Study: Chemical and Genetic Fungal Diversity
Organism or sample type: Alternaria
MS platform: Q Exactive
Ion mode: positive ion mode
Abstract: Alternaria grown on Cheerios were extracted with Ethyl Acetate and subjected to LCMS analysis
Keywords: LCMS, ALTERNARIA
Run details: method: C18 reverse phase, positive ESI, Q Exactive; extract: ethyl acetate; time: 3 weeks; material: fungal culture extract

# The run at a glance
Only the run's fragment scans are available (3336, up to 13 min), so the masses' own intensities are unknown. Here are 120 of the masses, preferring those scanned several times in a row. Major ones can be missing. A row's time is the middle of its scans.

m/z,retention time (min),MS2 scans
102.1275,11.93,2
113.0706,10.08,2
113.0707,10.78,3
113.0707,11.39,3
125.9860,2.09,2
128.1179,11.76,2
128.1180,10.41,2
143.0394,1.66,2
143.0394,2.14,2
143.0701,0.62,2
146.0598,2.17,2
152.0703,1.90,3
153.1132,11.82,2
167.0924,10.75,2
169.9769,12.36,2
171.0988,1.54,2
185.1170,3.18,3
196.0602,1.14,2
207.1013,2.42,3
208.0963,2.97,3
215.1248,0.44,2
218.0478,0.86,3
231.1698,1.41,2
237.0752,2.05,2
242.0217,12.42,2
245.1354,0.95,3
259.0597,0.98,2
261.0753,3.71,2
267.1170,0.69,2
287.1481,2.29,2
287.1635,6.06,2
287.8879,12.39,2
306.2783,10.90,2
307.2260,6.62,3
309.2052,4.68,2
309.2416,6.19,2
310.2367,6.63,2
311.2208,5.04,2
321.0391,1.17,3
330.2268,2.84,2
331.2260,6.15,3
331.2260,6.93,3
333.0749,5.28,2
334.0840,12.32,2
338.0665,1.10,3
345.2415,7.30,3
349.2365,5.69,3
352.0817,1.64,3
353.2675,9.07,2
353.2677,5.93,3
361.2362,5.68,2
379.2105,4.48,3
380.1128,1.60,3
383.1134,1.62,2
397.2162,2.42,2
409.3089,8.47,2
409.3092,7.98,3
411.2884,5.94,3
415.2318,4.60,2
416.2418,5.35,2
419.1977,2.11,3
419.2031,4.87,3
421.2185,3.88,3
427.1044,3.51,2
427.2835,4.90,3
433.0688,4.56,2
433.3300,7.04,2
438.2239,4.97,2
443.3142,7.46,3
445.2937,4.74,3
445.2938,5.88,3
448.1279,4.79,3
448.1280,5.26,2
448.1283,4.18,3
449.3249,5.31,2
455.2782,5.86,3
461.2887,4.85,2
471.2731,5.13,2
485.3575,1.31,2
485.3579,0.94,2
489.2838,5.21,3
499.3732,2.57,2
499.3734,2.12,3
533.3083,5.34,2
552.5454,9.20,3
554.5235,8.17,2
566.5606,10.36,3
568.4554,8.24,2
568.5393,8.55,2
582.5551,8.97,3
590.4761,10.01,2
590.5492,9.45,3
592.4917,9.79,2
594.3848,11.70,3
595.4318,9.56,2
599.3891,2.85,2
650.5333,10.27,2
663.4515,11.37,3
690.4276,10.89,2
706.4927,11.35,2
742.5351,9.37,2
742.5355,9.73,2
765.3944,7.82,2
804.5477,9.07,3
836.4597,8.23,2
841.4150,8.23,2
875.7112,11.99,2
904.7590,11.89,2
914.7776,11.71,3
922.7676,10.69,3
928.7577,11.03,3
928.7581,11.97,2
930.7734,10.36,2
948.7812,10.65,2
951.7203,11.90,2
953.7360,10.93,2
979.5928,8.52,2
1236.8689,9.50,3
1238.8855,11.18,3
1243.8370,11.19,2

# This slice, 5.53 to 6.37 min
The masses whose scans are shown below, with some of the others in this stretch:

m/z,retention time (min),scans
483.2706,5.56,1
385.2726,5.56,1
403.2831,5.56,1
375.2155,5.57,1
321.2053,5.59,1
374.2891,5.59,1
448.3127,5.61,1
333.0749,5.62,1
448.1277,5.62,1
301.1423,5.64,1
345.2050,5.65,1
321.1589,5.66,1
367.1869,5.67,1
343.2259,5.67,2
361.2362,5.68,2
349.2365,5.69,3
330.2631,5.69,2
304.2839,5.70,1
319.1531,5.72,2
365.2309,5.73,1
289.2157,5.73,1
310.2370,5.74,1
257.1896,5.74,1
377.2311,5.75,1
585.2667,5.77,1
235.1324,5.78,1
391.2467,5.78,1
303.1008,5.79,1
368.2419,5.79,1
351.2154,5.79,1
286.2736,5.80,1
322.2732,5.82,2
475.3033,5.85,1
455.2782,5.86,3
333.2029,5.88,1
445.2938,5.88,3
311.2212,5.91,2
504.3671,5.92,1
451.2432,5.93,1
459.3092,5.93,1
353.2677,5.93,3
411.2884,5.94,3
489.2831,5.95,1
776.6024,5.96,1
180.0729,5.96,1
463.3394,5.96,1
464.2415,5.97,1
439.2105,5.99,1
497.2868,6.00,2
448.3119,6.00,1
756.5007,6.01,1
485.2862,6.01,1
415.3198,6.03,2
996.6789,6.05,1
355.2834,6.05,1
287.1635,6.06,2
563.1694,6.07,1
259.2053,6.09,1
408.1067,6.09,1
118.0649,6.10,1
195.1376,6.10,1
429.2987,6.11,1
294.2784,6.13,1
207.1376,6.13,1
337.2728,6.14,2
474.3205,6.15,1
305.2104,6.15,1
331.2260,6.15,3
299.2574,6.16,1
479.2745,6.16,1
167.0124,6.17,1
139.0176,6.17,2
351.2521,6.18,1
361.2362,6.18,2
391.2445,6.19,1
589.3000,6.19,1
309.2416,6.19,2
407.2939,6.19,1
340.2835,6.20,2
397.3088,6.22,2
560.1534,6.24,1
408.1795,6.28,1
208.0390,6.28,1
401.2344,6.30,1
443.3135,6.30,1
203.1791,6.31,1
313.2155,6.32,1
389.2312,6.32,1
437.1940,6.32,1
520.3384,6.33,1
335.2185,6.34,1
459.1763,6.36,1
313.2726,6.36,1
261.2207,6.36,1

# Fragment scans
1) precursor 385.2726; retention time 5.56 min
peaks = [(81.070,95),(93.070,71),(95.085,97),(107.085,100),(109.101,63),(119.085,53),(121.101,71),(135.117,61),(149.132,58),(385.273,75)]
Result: Composition C25H37O3+; not identified further.
Annotated peaks: 81.070 C6H9+ | 93.070 C7H9+ | 95.085 C7H11+ | 107.085 C8H11+ | 109.101 C8H13+ | 119.085 C9H11+ | 135.117 C10H15+ | 149.132 C11H17+ | 385.273 precursor

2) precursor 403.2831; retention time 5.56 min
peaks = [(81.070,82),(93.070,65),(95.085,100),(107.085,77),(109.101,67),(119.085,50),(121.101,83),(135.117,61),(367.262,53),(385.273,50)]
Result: Tentatively terpestacin, CC1=CCC2(C)C(=O)C(O)=C(C(C)CO)C2CC=C(C)C(O)CCC(C)=CCC1 (C25H38O4, [M+H]+).
Possible structures for C25H38O4 [M+H]+ (probability): terpestacin, CC1=CCC2(C)C(=O)C(O)=C(C(C)CO)C2CC=C(C)C(O)CCC(C)=CCC1 (51%) | other (49%)
Annotated peaks: 81.070 C6H9+ | 93.070 C7H9+ | 95.085 C7H11+ | 107.085 C8H11+ | 109.101 C8H13+ | 119.085 C9H11+ | 135.117 C10H15+ | 367.262 C25H35O2+ (2 H2O lost) | 385.273 C25H37O3+ (H2O lost)

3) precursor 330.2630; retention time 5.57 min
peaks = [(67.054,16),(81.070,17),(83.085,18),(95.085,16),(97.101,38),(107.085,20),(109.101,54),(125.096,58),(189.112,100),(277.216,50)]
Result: Ion C18H36NO4+, likely [M+NH4]+ of C18H32O4; structure open.
Annotated peaks: 67.054 C5H7+ | 81.070 C6H9+ | 83.085 C6H11+ | 95.085 C7H11+ | 97.101 C7H13+ | 107.085 C8H11+ | 109.101 C8H13+ | 125.096 C8H13O+ | 189.112 C9H17O4+ (C9H19N lost) | 277.216 C18H29O2+ (2 H2O + NH3 lost)

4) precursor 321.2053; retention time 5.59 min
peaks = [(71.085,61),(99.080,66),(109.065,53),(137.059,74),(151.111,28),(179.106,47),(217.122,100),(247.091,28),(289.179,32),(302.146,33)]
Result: Composition C19H29O4+; not identified further.
Annotated peaks: 71.085 C5H11+ | 99.080 C6H11O+ | 109.065 C7H9O+ | 137.059 C8H9O2+ (C11H20O2 lost) | 151.111 C10H15O+ (C9H14O3 lost) | 179.106 C11H15O2+ (C8H14O2 lost) | 217.122 C14H17O2+ (C5H12O2 lost) | 289.179 C18H25O3+ (CH4O lost)

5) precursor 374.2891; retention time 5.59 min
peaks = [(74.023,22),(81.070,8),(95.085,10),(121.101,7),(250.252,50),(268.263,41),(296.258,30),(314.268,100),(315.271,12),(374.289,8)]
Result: Ion C20H40NO5+, likely [M+H]+ of C20H39NO5; structure open.
Possible structures for C20H39NO5 [M+H]+ (probability): CCCCCCCCCCCCCC(CC(O)C(N)C(=O)O)OC(C)=O (in silico) (12%) | other (88%)
Annotated peaks: 74.023 C2H4NO2+ | 81.070 C6H9+ | 95.085 C7H11+ | 250.252 C17H32N+ (C3H8O5 lost) | 268.263 C17H34NO+ (C3H6O4 lost) | 296.258 C18H34NO2+ (C2H6O3 lost) | 314.268 C18H36NO3+ (C2H4O2 lost) | 374.289 precursor

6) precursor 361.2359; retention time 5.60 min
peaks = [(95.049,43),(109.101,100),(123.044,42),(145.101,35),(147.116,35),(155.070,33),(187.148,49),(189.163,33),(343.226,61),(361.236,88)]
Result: Composition C22H33O4+; not identified further. Likely class: Prenol lipids.
Annotated peaks: 95.049 C6H7O+ | 109.101 C8H13+ | 123.044 C7H7O2+ | 145.101 C11H13+ | 147.116 C11H15+ | 155.070 C8H11O3+ | 187.148 C14H19+ (C8H14O4 lost) | 189.163 C14H21+ (C8H12O4 lost) | 343.226 C22H31O3+ (H2O lost) | 361.236 precursor

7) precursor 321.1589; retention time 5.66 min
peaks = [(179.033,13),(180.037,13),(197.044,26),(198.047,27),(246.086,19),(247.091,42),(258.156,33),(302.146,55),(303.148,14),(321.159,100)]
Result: Formula: undetermined. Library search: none.

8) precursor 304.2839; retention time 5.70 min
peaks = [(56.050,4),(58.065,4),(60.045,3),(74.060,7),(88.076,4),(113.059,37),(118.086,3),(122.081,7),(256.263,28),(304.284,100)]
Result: Composition C17H38NO3+; not identified further. Likely class: Organonitrogen compounds.
Annotated peaks: 56.050 C3H6N+ | 58.065 C3H8N+ | 60.045 C2H6NO+ | 74.060 C3H8NO+ | 88.076 C4H10NO+ | 113.059 C6H9O2+ | 118.086 C5H12NO2+ (C12H26O lost) | 122.081 C4H12NO3+ (C13H26 lost) | 256.263 C16H34NO+ (CH4O2 lost) | 304.284 precursor

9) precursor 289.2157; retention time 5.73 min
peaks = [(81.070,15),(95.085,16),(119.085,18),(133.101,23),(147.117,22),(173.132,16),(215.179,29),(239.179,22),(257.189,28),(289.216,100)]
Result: Composition C19H29O2+; not identified further.
Annotated peaks: 81.070 C6H9+ | 95.085 C7H11+ (C12H18O2 lost) | 119.085 C9H11+ (C10H18O2 lost) | 133.101 C10H13+ (C9H16O2 lost) | 147.117 C11H15+ (C8H14O2 lost) | 173.132 C13H17+ (C6H12O2 lost) | 215.179 C16H23+ (C3H6O2 lost) | 239.179 C18H23+ | 257.189 C18H25O+ (CH4O lost) | 289.216 precursor

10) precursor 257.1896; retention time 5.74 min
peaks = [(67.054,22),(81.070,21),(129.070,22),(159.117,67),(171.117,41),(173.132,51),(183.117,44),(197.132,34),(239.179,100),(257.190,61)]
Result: Composition C18H25O+; not identified further.
Annotated peaks: 67.054 C5H7+ (C13H18O lost) | 81.070 C6H9+ (C12H16O lost) | 129.070 C10H9+ (C8H16O lost) | 159.117 C12H15+ (C6H10O lost) | 171.117 C13H15+ (C5H10O lost) | 173.132 C13H17+ (C5H8O lost) | 183.117 C14H15+ (C4H10O lost) | 197.132 C15H17+ (C3H8O lost) | 239.179 C18H23+ (H2O lost) | 257.190 precursor

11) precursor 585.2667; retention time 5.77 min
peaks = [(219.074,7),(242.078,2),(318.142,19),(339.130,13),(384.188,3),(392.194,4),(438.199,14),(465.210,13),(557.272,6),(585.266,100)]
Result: Ion C31H38N4NaO6+, likely [M+Na]+ of C31H38N4O6; structure open. A better scan would help confirm this.
Annotated peaks: 219.074 C9H12N2NaO3+ | 242.078 C12H13NNaO3+ | 318.142 C14H21N3NaO4+ | 339.130 C17H20N2NaO4+ | 384.188 C19H27N3NaO4+ | 392.194 C21H27N3NaO3+ (C10H11NO3 lost) | 438.199 C22H29N3NaO5+ (C9H9NO lost) | 465.210 C23H30N4NaO5+ (C8H8O lost) | 557.272 C30H38N4NaO5+ (CO lost) | 585.266 precursor

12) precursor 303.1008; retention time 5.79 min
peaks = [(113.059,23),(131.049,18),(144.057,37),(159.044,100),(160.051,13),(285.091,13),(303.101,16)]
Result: Composition C20H15O3+; not identified further.
Annotated peaks: 131.049 C9H7O+ (C11H8O2 lost) | 144.057 C10H8O+• | 159.044 C10H7O2+ (C10H8O lost) | 160.051 C10H8O2+• | 285.091 C20H13O2+ (H2O lost) | 303.101 precursor

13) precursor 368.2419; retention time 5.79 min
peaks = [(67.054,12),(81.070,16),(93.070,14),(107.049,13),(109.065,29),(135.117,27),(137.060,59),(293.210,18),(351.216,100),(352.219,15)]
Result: Composition C20H34NO5+; not identified further.
Annotated peaks: 67.054 C5H7+ | 81.070 C6H9+ | 93.070 C7H9+ | 107.049 C7H7O+ | 109.065 C7H9O+ | 135.117 C10H15+ | 137.060 C8H9O2+ | 293.210 C18H29O3+ (C2H5NO2 lost) | 351.216 C20H31O5+ (NH3 lost)

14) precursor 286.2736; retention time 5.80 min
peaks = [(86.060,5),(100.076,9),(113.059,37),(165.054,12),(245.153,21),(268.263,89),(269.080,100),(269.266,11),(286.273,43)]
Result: Composition C17H36NO2+; not identified further. A better scan would help confirm this.

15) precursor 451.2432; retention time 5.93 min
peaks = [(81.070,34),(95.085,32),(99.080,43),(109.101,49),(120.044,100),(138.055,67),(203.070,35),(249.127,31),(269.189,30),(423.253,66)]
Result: Fragments with one fitting formula: 138.055 C7H8NO2+, 109.101 C8H13+, 99.080 C6H11O+, 95.085 C7H11+, 81.070 C6H9+. Formula: undetermined. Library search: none.

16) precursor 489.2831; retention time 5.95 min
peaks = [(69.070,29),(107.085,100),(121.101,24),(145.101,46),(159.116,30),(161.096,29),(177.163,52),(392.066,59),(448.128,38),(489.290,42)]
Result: Composition C28H41O7+; not identified further.
Annotated peaks: 69.070 C5H9+ | 107.085 C8H11+ | 145.101 C11H13+ | 159.116 C12H15+ | 161.096 C11H13O+ | 177.163 C13H21+

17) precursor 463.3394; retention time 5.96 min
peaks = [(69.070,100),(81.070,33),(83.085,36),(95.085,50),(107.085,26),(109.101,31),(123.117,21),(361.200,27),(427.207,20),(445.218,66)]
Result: Composition C28H47O5+; not identified further.
Annotated peaks: 69.070 C5H9+ | 81.070 C6H9+ | 83.085 C6H11+ | 95.085 C7H11+ | 107.085 C8H11+ | 109.101 C8H13+ | 123.117 C9H15+

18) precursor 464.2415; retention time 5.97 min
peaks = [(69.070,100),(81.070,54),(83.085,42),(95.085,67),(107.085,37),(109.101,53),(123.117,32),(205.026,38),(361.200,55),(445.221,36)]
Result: Ion formula probably C28H34NO5+. A better scan would help confirm this.
Annotated peaks: 69.070 C5H9+ | 81.070 C6H9+ | 83.085 C6H11+ | 95.085 C7H11+ | 107.085 C8H11+ | 109.101 C8H13+ | 123.117 C9H15+ | 361.200 C21H29O5+ (C7H5N lost)

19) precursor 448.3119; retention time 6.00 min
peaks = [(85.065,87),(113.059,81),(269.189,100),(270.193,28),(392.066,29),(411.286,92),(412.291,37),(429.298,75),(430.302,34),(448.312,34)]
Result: Ion formula probably C27H43O5+. What was isolated is the M+1 isotope of that ion.

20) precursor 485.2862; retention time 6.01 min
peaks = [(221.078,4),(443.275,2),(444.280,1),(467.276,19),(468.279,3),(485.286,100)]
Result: Ion C27H42NaO6+, likely [M+Na]+ of C27H42O6; structure open. Likely class: Steroids and steroid derivatives.
Possible structures for C27H42O6 [M+Na]+ (probability): 3-dehydroecdysone, CC(C(O)CCC(C)(C)O)C1CCC2(O)C3=CC(=O)C4CC(=O)C(O)CC4(C)C3CCC12C (15%) | Podecdysone B, CC(C)(O)CCC(O)C(C)(O)C1CC=C2C3=C(CCC21C)C1(C)CC(O)C(O)CC1C(=O)C3 (7%) | shidasterone, CC1(C)CCC(C(C)(O)C2CCC3(O)C4=CC(=O)C5CC(O)C(O)CC5(C)C4CCC23C)O1 (6%) | other (72%)
Annotated peaks: 221.078 C10H14NaO4+ | 443.275 C25H40NaO5+ (C2H2O lost) | 467.276 C27H40NaO5+ (H2O lost) | 485.286 precursor

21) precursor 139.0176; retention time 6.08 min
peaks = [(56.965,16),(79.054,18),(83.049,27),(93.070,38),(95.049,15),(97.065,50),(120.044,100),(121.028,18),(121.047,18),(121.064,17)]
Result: Probably not a sample metabolite as such: calcium adduct ion, CaC4H7N2O+. A better scan would help confirm this.

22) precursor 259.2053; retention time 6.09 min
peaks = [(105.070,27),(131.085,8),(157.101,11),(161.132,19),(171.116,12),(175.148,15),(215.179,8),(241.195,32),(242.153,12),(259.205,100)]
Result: Composition C18H27O+; not identified further. Likely class: Fatty Acyls.
Annotated peaks: 105.070 C8H9+ (C10H18O lost) | 131.085 C10H11+ (C8H16O lost) | 157.101 C12H13+ (C6H14O lost) | 161.132 C12H17+ (C6H10O lost) | 171.116 C13H15+ (C5H12O lost) | 175.148 C13H19+ (C5H8O lost) | 215.179 C16H23+ (C2H4O lost) | 241.195 C18H25+ (H2O lost) | 259.205 precursor

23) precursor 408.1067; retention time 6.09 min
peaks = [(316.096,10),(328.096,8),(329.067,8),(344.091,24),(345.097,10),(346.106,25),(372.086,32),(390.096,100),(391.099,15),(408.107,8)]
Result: Ion C22H18NO7+, likely [M+H]+ of C22H17NO7; structure open.
Annotated peaks: 316.096 C20H14NO3+ (C2H4O4 lost) | 328.096 C21H14NO3+ (CH4O4 lost) | 344.091 C21H14NO4+ (CH2O2 + H2O lost) | 346.106 C21H16NO4+ (CH2O3 lost) | 372.086 C22H14NO5+ (2 H2O lost) | 390.096 C22H16NO6+ (H2O lost) | 408.107 precursor

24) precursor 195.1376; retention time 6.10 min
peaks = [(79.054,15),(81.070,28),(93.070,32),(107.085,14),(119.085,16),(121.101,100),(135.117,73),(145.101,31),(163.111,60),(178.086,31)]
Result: Composition C12H19O2+; not identified further.
Annotated peaks: 79.054 C6H7+ (C6H12O2 lost) | 81.070 C6H9+ (C6H10O2 lost) | 93.070 C7H9+ (C5H10O2 lost) | 107.085 C8H11+ (C4H8O2 lost) | 119.085 C9H11+ (C3H8O2 lost) | 135.117 C10H15+ (C2H4O2 lost) | 145.101 C11H13+ | 163.111 C11H15O+ (CH4O lost)

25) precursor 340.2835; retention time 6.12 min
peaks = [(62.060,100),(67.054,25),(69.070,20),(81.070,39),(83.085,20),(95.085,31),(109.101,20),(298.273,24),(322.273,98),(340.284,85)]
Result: Ion C20H38NO3+, likely [M+H]+ of C20H37NO3; structure open.
Annotated peaks: 62.060 C2H8NO+ | 67.054 C5H7+ | 69.070 C5H9+ | 81.070 C6H9+ | 83.085 C6H11+ | 95.085 C7H11+ | 109.101 C8H13+ | 298.273 C18H36NO2+ (C2H2O lost) | 322.273 C20H36NO2+ (H2O lost) | 340.284 precursor

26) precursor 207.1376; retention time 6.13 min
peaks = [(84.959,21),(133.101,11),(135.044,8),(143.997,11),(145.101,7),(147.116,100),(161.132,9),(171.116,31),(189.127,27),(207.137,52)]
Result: Composition C13H19O2+; not identified further.
Annotated peaks: 133.101 C10H13+ (C3H6O2 lost) | 135.044 C8H7O2+ (C5H12 lost) | 145.101 C11H13+ (C2H6O2 lost) | 147.116 C11H15+ (C2H4O2 lost) | 161.132 C12H17+ (CH2O2 lost) | 171.116 C13H15+ (2 H2O lost) | 189.127 C13H17O+ (H2O lost) | 207.137 precursor

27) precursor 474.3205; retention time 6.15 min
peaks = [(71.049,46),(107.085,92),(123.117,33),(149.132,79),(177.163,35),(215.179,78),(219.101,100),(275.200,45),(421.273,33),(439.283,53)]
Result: Ion C28H44NO5+, likely [M+NH4]+ of C28H40O5; structure open.
Annotated peaks: 71.049 C4H7O+ | 107.085 C8H11+ | 123.117 C9H15+ | 149.132 C11H17+ | 177.163 C13H21+ | 215.179 C16H23+ | 219.101 C13H15O3+ | 275.200 C18H27O2+ (C10H17NO3 lost) | 421.273 C28H37O3+ (2 H2O + NH3 lost) | 439.283 C28H39O4+ (H2O + NH3 lost)

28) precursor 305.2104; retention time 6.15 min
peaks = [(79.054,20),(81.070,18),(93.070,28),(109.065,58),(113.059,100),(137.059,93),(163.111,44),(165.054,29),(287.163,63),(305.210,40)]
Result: Composition C19H29O3+; not identified further.
Annotated peaks: 79.054 C6H7+ | 81.070 C6H9+ | 93.070 C7H9+ | 109.065 C7H9O+ (C12H20O2 lost) | 113.059 C6H9O2+ (C13H20O lost) | 137.059 C8H9O2+ (C11H20O lost) | 163.111 C11H15O+ (C8H14O2 lost) | 165.054 C9H9O3+ (C10H20 lost) | 305.210 precursor

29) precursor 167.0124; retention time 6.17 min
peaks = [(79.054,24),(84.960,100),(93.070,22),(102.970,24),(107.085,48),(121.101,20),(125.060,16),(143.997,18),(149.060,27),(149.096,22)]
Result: Probably not a sample metabolite as such: calcium adduct ion, CaC5H7N2O2+. A better scan would help confirm this.

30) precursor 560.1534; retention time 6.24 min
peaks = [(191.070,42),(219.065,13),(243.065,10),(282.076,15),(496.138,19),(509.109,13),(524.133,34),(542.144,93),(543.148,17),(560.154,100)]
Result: Composition C30H26NO10+; not identified further. Likely class: Benzoxazines.
Annotated peaks: 191.070 C11H11O3+ | 219.065 C12H11O4+ | 243.065 C14H11O4+ | 282.076 C16H12NO4+ | 496.138 C29H22NO7+ (CH2O2 + H2O lost) | 509.109 C29H19NO8+• | 524.133 C30H22NO8+ (2 H2O lost) | 542.144 C30H24NO9+ (H2O lost) | 560.154 precursor

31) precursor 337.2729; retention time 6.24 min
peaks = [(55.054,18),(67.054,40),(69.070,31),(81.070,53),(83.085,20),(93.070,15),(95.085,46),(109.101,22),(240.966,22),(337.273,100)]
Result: Tentatively the lipid MG 18:2 (C21H38O4, [M+H-H2O]+).
Annotated peaks: 55.054 C4H7+ | 67.054 C5H7+ | 69.070 C5H9+ | 81.070 C6H9+ | 83.085 C6H11+ | 93.070 C7H9+ | 95.085 C7H11+ | 109.101 C8H13+ | 337.273 precursor

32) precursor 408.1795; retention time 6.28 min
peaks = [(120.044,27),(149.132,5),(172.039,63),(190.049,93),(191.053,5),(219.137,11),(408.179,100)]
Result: Ion formula probably C24H26NO5+.
Annotated peaks: 120.044 C7H6NO+ | 149.132 C11H17+ | 172.039 C10H6NO2+ | 190.049 C10H8NO3+ | 219.137 C14H19O2+ (C10H7NO3 lost) | 408.179 precursor

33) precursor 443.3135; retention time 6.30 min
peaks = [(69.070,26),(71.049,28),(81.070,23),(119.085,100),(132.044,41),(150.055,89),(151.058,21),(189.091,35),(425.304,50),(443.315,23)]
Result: Ion C28H43O4+, likely [M+H]+ of C28H42O4; structure open.
Annotated peaks: 69.070 C5H9+ | 71.049 C4H7O+ | 81.070 C6H9+ | 119.085 C9H11+ | 189.091 C12H13O2+ | 425.304 C28H41O3+ (H2O lost) | 443.315 precursor

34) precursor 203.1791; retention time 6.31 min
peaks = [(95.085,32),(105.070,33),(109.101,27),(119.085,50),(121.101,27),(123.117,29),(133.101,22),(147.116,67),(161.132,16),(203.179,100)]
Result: Composition C15H23+; not identified further.
Annotated peaks: 95.085 C7H11+ (C8H12 lost) | 105.070 C8H9+ (C7H14 lost) | 109.101 C8H13+ (C7H10 lost) | 119.085 C9H11+ (C6H12 lost) | 123.117 C9H15+ (C6H8 lost) | 133.101 C10H13+ (C5H10 lost) | 147.116 C11H15+ (C4H8 lost) | 161.132 C12H17+ (C3H6 lost) | 203.179 precursor

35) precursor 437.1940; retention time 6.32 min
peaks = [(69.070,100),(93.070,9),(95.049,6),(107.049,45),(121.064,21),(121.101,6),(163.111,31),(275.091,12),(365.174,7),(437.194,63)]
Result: Ion formula probably C26H29O6+.
Annotated peaks: 69.070 C5H9+ | 93.070 C7H9+ | 95.049 C6H7O+ | 107.049 C7H7O+ | 121.064 C8H9O+ | 163.111 C11H15O+ | 275.091 C15H15O5+ (C11H14O lost) | 365.174 C23H25O4+ (C3H4O2 lost) | 437.194 precursor

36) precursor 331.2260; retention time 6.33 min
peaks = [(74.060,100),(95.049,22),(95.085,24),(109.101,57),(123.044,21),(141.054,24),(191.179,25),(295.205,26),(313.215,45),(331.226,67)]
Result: Composition C21H31O3+; not identified further. Likely class: Prenol lipids.
Annotated peaks: 95.049 C6H7O+ | 95.085 C7H11+ | 109.101 C8H13+ | 123.044 C7H7O2+ | 141.054 C7H9O3+ (C14H22 lost) | 191.179 C14H23+ (C7H8O3 lost) | 295.205 C21H27O+ (2 H2O lost) | 313.215 C21H29O2+ (H2O lost) | 331.226 precursor

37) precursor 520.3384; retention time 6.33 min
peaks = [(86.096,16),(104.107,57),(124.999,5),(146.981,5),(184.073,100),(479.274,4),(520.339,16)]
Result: Ion C26H51NO7P+, likely [M+H]+ of C26H50NO7P; structure open. Likely class: Glycerophospholipids.
Annotated peaks: 86.096 C5H12N+ | 104.107 C5H14NO+ | 124.999 C2H6O4P+ | 184.073 C5H15NO4P+ | 520.339 precursor

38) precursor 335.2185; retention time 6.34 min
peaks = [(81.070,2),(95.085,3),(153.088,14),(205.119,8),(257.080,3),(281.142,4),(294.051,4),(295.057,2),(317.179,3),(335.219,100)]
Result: Ion C18H32NaO4+, likely [M+Na]+ of C18H32O4; structure open.
Annotated peaks: 81.070 C6H9+ | 95.085 C7H11+ | 153.088 C7H14NaO2+ (C11H18O2 lost) | 205.119 C11H18NaO2+ (C7H14O2 lost) | 335.219 precursor

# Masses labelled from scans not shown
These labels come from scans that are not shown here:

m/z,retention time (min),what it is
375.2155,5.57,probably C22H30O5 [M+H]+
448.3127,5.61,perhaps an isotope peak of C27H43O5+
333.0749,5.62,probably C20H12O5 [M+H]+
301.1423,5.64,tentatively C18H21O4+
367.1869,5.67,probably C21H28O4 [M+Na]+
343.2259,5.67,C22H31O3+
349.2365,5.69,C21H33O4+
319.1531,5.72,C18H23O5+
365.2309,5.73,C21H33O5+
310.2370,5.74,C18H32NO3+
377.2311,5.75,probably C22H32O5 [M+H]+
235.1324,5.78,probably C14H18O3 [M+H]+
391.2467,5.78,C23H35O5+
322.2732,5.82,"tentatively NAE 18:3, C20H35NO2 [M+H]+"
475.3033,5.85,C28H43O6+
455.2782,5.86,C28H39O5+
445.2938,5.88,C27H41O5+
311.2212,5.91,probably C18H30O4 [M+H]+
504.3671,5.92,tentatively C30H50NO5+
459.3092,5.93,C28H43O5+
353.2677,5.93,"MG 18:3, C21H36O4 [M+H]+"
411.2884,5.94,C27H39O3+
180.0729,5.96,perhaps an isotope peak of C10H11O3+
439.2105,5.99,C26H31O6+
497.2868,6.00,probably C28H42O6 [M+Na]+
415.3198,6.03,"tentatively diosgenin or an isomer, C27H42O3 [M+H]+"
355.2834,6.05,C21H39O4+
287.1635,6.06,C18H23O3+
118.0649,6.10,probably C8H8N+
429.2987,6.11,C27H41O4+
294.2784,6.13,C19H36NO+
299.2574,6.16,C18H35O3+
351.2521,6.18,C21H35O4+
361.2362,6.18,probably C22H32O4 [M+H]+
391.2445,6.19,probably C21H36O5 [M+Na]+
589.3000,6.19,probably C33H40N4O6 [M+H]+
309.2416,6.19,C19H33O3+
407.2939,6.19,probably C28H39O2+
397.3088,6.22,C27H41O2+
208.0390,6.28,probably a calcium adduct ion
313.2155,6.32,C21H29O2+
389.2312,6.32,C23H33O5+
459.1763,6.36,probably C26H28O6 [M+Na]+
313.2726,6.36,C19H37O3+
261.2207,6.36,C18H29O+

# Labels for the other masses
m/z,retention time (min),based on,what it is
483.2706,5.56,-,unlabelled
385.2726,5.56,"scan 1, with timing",probably [M+H-H2O]+ of the molecule that gives 403.2831 (tentatively terpestacin)
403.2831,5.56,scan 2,"tentatively terpestacin, C25H38O4 [M+H]+"
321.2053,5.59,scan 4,C19H29O4+
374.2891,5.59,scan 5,probably C20H39NO5 [M+H]+
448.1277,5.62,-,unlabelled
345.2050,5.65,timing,probably [M+H]+ of the molecule that gives 367.1869 (C21H28O4)
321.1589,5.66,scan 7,unlabelled
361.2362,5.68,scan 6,C22H33O4+
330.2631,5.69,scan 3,probably C18H32O4 [M+NH4]+
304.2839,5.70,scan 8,C17H38NO3+
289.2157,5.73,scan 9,C19H29O2+
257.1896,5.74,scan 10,C18H25O+
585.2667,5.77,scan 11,probably C31H38N4O6 [M+Na]+
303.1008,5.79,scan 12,C20H15O3+
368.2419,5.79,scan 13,C20H34NO5+
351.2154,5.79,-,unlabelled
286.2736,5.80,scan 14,probably C17H36NO2+
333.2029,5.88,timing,probably [M+Na]+ of the molecule that gives 311.2212 (C18H30O4)
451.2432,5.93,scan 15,unlabelled
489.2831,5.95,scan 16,C28H41O7+
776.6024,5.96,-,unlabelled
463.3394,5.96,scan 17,C28H47O5+
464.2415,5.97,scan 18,tentatively C28H34NO5+
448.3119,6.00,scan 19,perhaps an isotope peak of C27H43O5+
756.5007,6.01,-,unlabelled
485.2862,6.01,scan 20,probably C27H42O6 [M+Na]+
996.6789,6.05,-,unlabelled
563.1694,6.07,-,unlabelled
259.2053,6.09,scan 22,C18H27O+
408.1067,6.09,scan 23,probably C22H17NO7 [M+H]+
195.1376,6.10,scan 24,C12H19O2+
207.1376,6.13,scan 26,C13H19O2+
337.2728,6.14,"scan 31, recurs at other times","tentatively MG 18:2, C21H38O4 [M+H-H2O]+ (perhaps background, or a peak's tail)"
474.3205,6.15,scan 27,probably C28H40O5 [M+NH4]+
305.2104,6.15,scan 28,C19H29O3+
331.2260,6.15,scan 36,C21H31O3+
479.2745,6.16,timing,probably [M+Na]+ of the molecule that gives 474.3205 (C28H40O5)
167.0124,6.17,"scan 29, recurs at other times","probably a calcium adduct ion (perhaps background, or a peak's tail)"
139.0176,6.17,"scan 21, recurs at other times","probably a calcium adduct ion (perhaps background, or a peak's tail)"
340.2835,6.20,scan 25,probably C20H37NO3 [M+H]+
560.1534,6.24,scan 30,C30H26NO10+
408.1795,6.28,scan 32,tentatively C24H26NO5+
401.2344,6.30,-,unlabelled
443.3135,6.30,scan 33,probably C28H42O4 [M+H]+
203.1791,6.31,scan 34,C15H23+
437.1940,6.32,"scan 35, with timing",probably [M+H]+ of the molecule that gives 459.1763 (C26H28O6)
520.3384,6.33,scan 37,probably C26H50NO7P [M+H]+
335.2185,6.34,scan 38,probably C18H32O4 [M+Na]+

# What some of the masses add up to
- At 5.56 min, 2 masses probably come from one molecule, tentatively terpestacin (C25H38O4): 403.2831 [M+H]+ and 385.2726 [M+H-H2O]+.
- At 5.67 min, 2 masses probably come from one molecule, C21H28O4: 367.1869 [M+Na]+ and 345.2050 [M+H]+.
- At 5.91 min, 2 masses probably come from one molecule, C18H30O4: 311.2212 [M+H]+ and 333.2029 [M+Na]+.
- At 6.15 min, 2 masses probably come from one molecule, C28H40O5: 474.3205 [M+NH4]+ and 479.2745 [M+Na]+.
- At 6.36 min, 2 masses probably come from one molecule, C26H28O6: 459.1763 [M+Na]+ and 437.1940 [M+H]+.